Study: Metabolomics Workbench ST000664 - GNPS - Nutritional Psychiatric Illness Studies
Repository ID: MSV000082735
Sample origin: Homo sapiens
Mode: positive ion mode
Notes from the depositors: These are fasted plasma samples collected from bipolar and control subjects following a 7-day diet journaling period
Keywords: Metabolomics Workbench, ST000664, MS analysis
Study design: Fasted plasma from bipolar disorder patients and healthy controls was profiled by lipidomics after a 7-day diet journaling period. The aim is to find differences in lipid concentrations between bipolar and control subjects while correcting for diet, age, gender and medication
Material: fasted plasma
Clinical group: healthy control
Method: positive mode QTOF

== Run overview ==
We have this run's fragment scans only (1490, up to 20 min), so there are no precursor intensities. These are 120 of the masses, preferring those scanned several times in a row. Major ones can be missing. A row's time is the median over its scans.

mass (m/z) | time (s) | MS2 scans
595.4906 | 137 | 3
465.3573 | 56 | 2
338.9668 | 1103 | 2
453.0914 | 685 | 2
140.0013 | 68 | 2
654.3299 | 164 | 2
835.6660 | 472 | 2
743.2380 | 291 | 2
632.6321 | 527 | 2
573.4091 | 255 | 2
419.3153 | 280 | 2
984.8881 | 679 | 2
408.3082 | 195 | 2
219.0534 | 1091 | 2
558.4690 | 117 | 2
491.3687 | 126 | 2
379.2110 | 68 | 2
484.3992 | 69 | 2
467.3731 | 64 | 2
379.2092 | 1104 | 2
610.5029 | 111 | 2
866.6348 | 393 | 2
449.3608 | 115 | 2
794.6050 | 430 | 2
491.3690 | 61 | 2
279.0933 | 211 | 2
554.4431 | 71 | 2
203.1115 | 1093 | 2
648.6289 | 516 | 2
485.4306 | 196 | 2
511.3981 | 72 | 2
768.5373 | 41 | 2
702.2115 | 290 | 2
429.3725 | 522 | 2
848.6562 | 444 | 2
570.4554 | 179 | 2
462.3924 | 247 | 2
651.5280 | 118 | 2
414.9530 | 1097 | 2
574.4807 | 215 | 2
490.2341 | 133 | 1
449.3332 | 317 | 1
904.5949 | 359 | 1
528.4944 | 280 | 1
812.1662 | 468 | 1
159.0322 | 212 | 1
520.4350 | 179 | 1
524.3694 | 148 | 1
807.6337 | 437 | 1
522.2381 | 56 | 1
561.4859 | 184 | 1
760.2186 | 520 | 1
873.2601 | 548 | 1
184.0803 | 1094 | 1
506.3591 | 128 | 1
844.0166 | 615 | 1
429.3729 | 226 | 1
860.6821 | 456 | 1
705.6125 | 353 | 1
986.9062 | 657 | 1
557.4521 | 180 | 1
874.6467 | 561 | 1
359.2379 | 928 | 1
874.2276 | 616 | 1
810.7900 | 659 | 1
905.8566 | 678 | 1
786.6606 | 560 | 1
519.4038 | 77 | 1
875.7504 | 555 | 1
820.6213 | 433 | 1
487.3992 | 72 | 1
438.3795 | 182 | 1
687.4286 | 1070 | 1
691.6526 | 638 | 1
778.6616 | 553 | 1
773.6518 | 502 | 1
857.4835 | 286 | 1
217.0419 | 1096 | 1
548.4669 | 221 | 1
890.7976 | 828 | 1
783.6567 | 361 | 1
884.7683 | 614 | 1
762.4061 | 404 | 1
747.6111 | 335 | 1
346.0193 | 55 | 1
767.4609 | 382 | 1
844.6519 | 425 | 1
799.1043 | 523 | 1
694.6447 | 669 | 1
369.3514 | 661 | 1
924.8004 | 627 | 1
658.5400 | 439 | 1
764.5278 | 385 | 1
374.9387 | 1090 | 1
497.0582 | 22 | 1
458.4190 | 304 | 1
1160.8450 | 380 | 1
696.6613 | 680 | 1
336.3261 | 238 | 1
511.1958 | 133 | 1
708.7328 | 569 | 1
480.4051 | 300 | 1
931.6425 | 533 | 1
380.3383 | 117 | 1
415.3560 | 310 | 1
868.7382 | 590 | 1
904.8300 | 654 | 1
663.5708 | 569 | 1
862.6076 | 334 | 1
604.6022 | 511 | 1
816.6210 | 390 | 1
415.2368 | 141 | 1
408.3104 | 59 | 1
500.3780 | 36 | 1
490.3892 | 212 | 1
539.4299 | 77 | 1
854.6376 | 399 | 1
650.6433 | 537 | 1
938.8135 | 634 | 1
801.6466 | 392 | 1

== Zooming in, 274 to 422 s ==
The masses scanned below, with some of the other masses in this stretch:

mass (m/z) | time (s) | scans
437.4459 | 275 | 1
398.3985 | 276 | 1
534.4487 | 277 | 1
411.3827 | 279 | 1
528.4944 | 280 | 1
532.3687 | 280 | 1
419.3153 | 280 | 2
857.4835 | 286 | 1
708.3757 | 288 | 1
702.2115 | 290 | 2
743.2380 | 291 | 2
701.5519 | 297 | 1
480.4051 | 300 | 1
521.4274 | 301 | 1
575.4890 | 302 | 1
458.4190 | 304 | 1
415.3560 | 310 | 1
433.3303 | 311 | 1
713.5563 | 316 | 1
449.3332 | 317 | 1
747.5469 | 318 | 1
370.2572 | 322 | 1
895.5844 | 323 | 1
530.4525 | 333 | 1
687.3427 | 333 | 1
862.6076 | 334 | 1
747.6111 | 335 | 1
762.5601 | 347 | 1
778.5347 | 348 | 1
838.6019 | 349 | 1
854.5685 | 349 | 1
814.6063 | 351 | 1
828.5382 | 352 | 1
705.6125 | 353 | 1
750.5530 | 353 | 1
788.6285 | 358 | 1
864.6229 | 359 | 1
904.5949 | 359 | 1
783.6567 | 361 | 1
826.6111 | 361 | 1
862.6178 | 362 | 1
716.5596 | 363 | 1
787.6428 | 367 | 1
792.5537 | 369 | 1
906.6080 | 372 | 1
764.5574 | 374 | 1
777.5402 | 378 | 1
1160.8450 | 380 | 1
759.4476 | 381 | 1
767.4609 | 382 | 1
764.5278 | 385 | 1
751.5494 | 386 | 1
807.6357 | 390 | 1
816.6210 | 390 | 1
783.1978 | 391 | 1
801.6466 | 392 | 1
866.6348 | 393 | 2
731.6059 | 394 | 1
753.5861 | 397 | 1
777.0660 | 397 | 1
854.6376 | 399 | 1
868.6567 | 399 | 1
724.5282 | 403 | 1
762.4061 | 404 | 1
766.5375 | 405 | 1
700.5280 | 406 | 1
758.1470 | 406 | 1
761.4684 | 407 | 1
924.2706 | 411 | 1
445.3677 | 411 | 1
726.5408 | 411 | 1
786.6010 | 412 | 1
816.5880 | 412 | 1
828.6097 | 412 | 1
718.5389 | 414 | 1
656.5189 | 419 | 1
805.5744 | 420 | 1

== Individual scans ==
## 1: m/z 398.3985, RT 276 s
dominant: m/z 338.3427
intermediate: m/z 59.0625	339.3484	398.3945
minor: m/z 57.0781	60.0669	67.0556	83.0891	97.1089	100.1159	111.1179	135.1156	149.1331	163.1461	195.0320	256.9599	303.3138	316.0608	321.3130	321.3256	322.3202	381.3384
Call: Tentative formulas, best first: C25H52NO2+, score 0.55. The first would be C25H51NO2 as [M+H]+.

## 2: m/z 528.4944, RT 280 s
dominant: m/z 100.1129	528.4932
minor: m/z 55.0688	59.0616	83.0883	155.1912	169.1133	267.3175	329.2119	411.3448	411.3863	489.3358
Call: Small ions: 100.1129 C6H14N+. Tentative formulas, best first: C32H66NO4+, score 0.26.

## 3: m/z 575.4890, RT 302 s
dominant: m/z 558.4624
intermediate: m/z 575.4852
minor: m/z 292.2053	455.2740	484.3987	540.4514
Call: Best ion formula, uncertain: C34H63N4O3+.
Peak assignments: 292.2053 = C21H26N+; 558.4624 = C34H60N3O3+ (loss of NH3); 575.4852 = precursor

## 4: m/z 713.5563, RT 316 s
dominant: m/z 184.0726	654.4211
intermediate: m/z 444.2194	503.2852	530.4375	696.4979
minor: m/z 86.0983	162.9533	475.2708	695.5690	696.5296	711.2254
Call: Formula only (level 4): ion C40H78N2O6P+; adduct uncertain.
Peak assignments: 162.9533 = C2N2O5P+; 184.0726 = C5H15NO4P+; 530.4375 = C30H61NO4P+

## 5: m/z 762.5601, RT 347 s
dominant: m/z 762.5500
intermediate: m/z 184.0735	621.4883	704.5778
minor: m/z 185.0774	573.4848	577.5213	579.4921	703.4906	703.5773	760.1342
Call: Best ion formula, uncertain: C41H81NO9P+.
Peak assignments: 184.0735 = C5H15NO4P+; 621.4883 = C34H70O7P+; 703.4906 = C38H72O9P+ (loss of C3H9N)

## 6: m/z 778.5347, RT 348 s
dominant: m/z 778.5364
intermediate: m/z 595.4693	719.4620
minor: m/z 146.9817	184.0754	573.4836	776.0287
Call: Best ion formula, uncertain: C42H78NNaO8P+.
Peak assignments: 146.9817 = C2H5NaO4P+; 184.0754 = C12H10NO+; 719.4620 = C39H69NaO8P+ (loss of C3H9N); 778.5364 = precursor

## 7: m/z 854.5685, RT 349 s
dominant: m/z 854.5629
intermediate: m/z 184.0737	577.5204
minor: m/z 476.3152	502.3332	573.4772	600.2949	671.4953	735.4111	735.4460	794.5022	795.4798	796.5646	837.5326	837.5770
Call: Lipid: PC 42:10 (C50H80NO8P, [M+H]+).
Peak assignments: 184.0737 = C5H15NO4P+; 577.5204 = C37H69O4+; 796.5646 = C48H79NO6P+ (loss of C2H2O2); 854.5629 = precursor

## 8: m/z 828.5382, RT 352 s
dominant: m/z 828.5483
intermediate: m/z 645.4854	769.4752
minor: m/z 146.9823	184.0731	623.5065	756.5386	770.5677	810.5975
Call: A weak lead: PC 38:7, C46H78NO8P, [M+Na]+. What was isolated is the M+2 isotope of that ion.

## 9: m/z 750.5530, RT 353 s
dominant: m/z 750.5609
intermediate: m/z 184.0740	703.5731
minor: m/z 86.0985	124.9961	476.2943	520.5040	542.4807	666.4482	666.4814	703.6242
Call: Probably SM 37:7;O2, C42H73N2O6P, as [M+NH4]+.
Peak assignments: 184.0740 = C5H15NO4P+; 666.4814 = C40H65N3O3P+; 750.5609 = precursor

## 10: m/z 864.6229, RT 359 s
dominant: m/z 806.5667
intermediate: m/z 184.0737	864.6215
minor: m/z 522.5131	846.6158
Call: Best ion formula, uncertain: C46H88NO13+. What was isolated is the M+2 isotope of that ion.

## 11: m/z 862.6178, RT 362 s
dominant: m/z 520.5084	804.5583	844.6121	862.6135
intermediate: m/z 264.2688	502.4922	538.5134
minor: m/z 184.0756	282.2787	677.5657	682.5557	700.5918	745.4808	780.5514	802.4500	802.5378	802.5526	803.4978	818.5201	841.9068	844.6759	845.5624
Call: Mass differences fit H2O to 844.6121, C12H20O10 to 538.5134. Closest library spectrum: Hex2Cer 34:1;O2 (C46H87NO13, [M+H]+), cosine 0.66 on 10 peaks; too weak to name it.

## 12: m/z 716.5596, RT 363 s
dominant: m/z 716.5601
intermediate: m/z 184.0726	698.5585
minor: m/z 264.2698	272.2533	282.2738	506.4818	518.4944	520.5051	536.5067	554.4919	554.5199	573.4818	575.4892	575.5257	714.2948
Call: Lipid: PC O-32:2 (C40H78NO7P, [M+H]+). Only the total of carbons and double bonds is known.
Peak assignments: 184.0726 = C5H15NO4P+; 264.2698 = C18H34N+; 518.4944 = C34H64NO2+; 536.5067 = C34H66NO3+; 716.5601 = precursor

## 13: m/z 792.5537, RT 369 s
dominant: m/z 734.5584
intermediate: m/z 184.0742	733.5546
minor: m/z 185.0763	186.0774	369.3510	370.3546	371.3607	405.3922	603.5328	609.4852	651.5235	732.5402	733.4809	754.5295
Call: Best ion formula, uncertain: C45H79NO8P+.

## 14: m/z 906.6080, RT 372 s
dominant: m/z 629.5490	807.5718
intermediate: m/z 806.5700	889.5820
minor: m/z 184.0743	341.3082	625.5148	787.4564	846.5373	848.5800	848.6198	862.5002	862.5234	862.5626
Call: Ion formula C47H89NO13P+; adduct and structure open. Class: Glycerophospholipids.
Peak assignments: 184.0743 = C5H15NO4P+; 629.5490 = C41H73O4+; 806.5700 = C46H81NO8P+; 889.5820 = C47H86O13P+ (loss of NH3)

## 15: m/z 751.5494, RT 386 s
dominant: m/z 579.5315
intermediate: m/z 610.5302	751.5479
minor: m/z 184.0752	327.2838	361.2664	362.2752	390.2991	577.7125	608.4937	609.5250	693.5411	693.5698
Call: Best ion formula, uncertain: C40H80O10P+.

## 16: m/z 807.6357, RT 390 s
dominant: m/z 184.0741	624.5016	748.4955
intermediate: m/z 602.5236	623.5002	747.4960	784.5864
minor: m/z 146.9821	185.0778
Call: A weak lead: SM 42:5;O2, C47H87N2O6P, [M+H]+.
Peak assignments: 184.0741 = C5H15NO4P+; 624.5016 = C36H69N2O4P+•

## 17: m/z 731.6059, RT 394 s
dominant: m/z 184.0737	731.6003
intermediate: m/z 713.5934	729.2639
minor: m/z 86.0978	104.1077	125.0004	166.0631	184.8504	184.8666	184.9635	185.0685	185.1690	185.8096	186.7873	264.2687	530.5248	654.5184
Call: [M+H]+ of SM 36:1;O2, C41H83N2O6P (rule-based lipid annotation). Sum composition; the individual chains are not resolved.
Peak assignments: 125.0004 = C2H6O4P+; 184.0737 = C5H15NO4P+; 185.0685 = C4H14N2O4P+; 713.5934 = C41H82N2O5P+ (loss of H2O); 731.6003 = precursor

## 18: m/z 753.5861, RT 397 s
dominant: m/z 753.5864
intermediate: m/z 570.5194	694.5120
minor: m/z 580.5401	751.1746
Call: Elutes with scan 17, and the two masses fit one molecule, C41H83N2O6P, as [M+H]+ there and [M+Na]+ here. So this ion is probably C41H83N2NaO6P+.
Peak assignments: 694.5120 = C38H74NNaO6P+ (loss of C3H9N); 753.5864 = precursor

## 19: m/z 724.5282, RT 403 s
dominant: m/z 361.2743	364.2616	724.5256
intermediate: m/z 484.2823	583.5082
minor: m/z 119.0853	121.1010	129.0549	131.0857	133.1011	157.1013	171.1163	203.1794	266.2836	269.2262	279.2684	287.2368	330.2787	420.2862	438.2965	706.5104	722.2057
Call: A weak lead: PE O-36:5, C41H74NO7P, [M+H]+.
Peak assignments: 203.1794 = C15H23+; 266.2836 = C18H36N+; 269.2262 = C20H29+; 279.2684 = C19H35O+; 361.2743 = C23H37O3+; 364.2616 = C18H39NO4P+; 484.2823 = C25H43NO6P+; 583.5082 = C39H67O3+; 724.5256 = precursor

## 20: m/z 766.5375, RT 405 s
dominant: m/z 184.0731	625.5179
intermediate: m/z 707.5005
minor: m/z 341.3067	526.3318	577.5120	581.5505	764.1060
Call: Ion formula C43H77NO8P+; adduct and structure open.

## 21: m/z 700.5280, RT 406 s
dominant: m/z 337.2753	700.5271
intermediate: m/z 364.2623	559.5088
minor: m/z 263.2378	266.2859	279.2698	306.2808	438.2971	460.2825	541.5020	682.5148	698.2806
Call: A weak lead: PE O-34:3, C39H74NO7P, [M+H]+.
Peak assignments: 279.2698 = C19H35O+; 337.2753 = C21H37O3+; 460.2825 = C23H43NO6P+; 559.5088 = C37H67O3+; 700.5271 = precursor

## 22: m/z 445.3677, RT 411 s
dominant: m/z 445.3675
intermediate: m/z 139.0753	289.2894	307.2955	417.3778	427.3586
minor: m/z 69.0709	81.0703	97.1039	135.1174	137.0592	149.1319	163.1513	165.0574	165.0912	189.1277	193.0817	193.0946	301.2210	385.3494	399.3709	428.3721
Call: Ion formula C29H49O3+; adduct and structure open.
Peak assignments: 69.0709 = C5H9+; 81.0703 = C6H9+; 135.1174 = C10H15+; 137.0592 = C8H9O2+; 139.0753 = C8H11O2+; 149.1319 = C11H17+; 165.0912 = C10H13O2+; 189.1277 = C13H17O+; 289.2894 = C21H37+; 385.3494 = C27H45O+ (loss of C2H4O2); 427.3586 = C29H47O2+ (loss of H2O); 445.3675 = precursor

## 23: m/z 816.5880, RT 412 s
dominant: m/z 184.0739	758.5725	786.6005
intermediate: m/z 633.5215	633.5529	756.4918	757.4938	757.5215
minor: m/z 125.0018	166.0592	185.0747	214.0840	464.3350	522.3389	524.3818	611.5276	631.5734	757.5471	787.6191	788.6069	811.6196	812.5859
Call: Ion formula C48H83NO7P+; adduct and structure open. This scan alone may not settle the call.

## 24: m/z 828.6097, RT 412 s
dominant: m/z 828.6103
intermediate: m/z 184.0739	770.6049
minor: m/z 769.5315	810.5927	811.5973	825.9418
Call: A weak lead: PC 38:3;O, C46H86NO9P, [M+H]+.
Peak assignments: 184.0739 = C5H15NO4P+; 770.6049 = C44H85NO7P+ (loss of C2H2O2); 828.6103 = precursor

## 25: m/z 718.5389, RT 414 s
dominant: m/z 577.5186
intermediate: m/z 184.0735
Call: Best ion formula, uncertain: C39H77NO8P+. Class: Glycerophospholipids.
Peak assignments: 184.0735 = C5H15NO4P+; 577.5186 = C37H69O4+

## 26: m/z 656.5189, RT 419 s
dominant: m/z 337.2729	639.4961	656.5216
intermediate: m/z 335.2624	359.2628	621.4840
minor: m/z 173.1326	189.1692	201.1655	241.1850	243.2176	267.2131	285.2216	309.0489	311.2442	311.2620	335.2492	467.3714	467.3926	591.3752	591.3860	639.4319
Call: Ion formula C41H70NO5+; adduct and structure open. Class: Glycerolipids.
Peak assignments: 173.1326 = C13H17+; 201.1655 = C15H21+; 285.2216 = C20H29O+; 335.2624 = C24H33N+•; 337.2729 = C21H37O3+; 359.2628 = C26H33N+•; 467.3714 = C28H51O5+; 639.4961 = C41H67O5+ (loss of NH3); 656.5216 = precursor

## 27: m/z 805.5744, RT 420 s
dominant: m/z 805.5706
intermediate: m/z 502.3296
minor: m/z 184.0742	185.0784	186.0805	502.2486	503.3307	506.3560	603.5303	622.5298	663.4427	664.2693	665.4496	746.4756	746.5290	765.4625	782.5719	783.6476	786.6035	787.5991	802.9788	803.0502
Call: Best ion formula, uncertain: C42H82N2O10P+. Another ion of the same compound would help confirm this.

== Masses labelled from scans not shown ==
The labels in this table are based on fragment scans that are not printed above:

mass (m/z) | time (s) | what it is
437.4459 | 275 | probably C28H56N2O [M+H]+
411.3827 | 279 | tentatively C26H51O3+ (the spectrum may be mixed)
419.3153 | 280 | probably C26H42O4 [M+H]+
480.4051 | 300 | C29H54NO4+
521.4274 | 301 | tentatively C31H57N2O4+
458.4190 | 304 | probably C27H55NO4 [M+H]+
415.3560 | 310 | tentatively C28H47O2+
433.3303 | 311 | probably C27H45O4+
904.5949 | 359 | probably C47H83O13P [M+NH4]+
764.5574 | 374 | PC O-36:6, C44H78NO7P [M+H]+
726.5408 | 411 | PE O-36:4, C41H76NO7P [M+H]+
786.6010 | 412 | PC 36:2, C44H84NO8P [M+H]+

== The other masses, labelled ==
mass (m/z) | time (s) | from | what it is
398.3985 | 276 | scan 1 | not assigned
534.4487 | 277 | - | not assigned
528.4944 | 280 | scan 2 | not assigned
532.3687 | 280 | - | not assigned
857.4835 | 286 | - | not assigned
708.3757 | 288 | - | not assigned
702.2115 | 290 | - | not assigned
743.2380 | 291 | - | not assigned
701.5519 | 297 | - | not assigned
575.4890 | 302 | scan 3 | tentatively C34H63N4O3+
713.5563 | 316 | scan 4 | C40H78N2O6P+
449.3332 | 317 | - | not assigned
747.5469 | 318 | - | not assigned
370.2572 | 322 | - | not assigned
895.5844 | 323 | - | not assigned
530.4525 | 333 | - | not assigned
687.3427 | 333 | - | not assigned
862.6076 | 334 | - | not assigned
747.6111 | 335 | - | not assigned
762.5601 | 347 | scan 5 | tentatively C41H81NO9P+
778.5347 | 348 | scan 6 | tentatively C42H78NNaO8P+
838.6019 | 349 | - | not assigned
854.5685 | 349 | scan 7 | PC 42:10, C50H80NO8P [M+H]+
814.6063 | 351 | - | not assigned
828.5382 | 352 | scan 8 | perhaps an isotope peak of C46H78NNaO8P+
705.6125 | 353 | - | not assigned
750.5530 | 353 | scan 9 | likely SM 37:7;O2, C42H73N2O6P [M+NH4]+
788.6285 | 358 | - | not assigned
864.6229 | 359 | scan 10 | perhaps an isotope peak of C46H88NO13+
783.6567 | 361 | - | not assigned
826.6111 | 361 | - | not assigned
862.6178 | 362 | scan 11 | not assigned
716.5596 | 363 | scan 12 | PC O-32:2, C40H78NO7P [M+H]+
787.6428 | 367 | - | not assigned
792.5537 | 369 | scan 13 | tentatively C45H79NO8P+
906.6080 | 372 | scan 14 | C47H89NO13P+
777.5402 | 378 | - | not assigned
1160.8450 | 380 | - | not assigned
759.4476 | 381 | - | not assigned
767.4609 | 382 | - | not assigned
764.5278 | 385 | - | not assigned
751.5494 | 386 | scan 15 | tentatively C40H80O10P+
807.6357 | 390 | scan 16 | tentatively SM 42:5;O2, C47H87N2O6P [M+H]+
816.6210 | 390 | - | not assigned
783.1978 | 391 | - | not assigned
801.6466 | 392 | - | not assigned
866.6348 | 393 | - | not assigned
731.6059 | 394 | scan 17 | SM 36:1;O2, C41H83N2O6P [M+H]+
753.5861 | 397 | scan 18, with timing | probably [M+Na]+ of the molecule that gives 731.6059 (SM 36:1;O2)
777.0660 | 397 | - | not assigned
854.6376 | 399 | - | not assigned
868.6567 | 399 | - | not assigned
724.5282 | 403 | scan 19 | tentatively PE O-36:5, C41H74NO7P [M+H]+
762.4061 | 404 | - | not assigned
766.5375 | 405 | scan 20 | probably C43H77NO8P+
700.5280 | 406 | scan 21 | tentatively PE O-34:3, C39H74NO7P [M+H]+
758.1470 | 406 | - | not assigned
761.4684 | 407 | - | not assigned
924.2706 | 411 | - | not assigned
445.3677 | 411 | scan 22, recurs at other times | C29H49O3+ (perhaps background, or a peak's tail)
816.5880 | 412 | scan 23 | probably C48H83NO7P+
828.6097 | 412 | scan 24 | tentatively PC 38:3;O, C46H86NO9P [M+H]+
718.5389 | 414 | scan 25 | tentatively C39H77NO8P+
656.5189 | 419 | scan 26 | C41H70NO5+
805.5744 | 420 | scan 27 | tentatively C42H82N2O10P+

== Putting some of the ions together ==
- At 394 s, 2 masses probably come from one molecule, SM 36:1;O2 (C41H83N2O6P): 731.6059 [M+H]+ and 753.5861 [M+Na]+.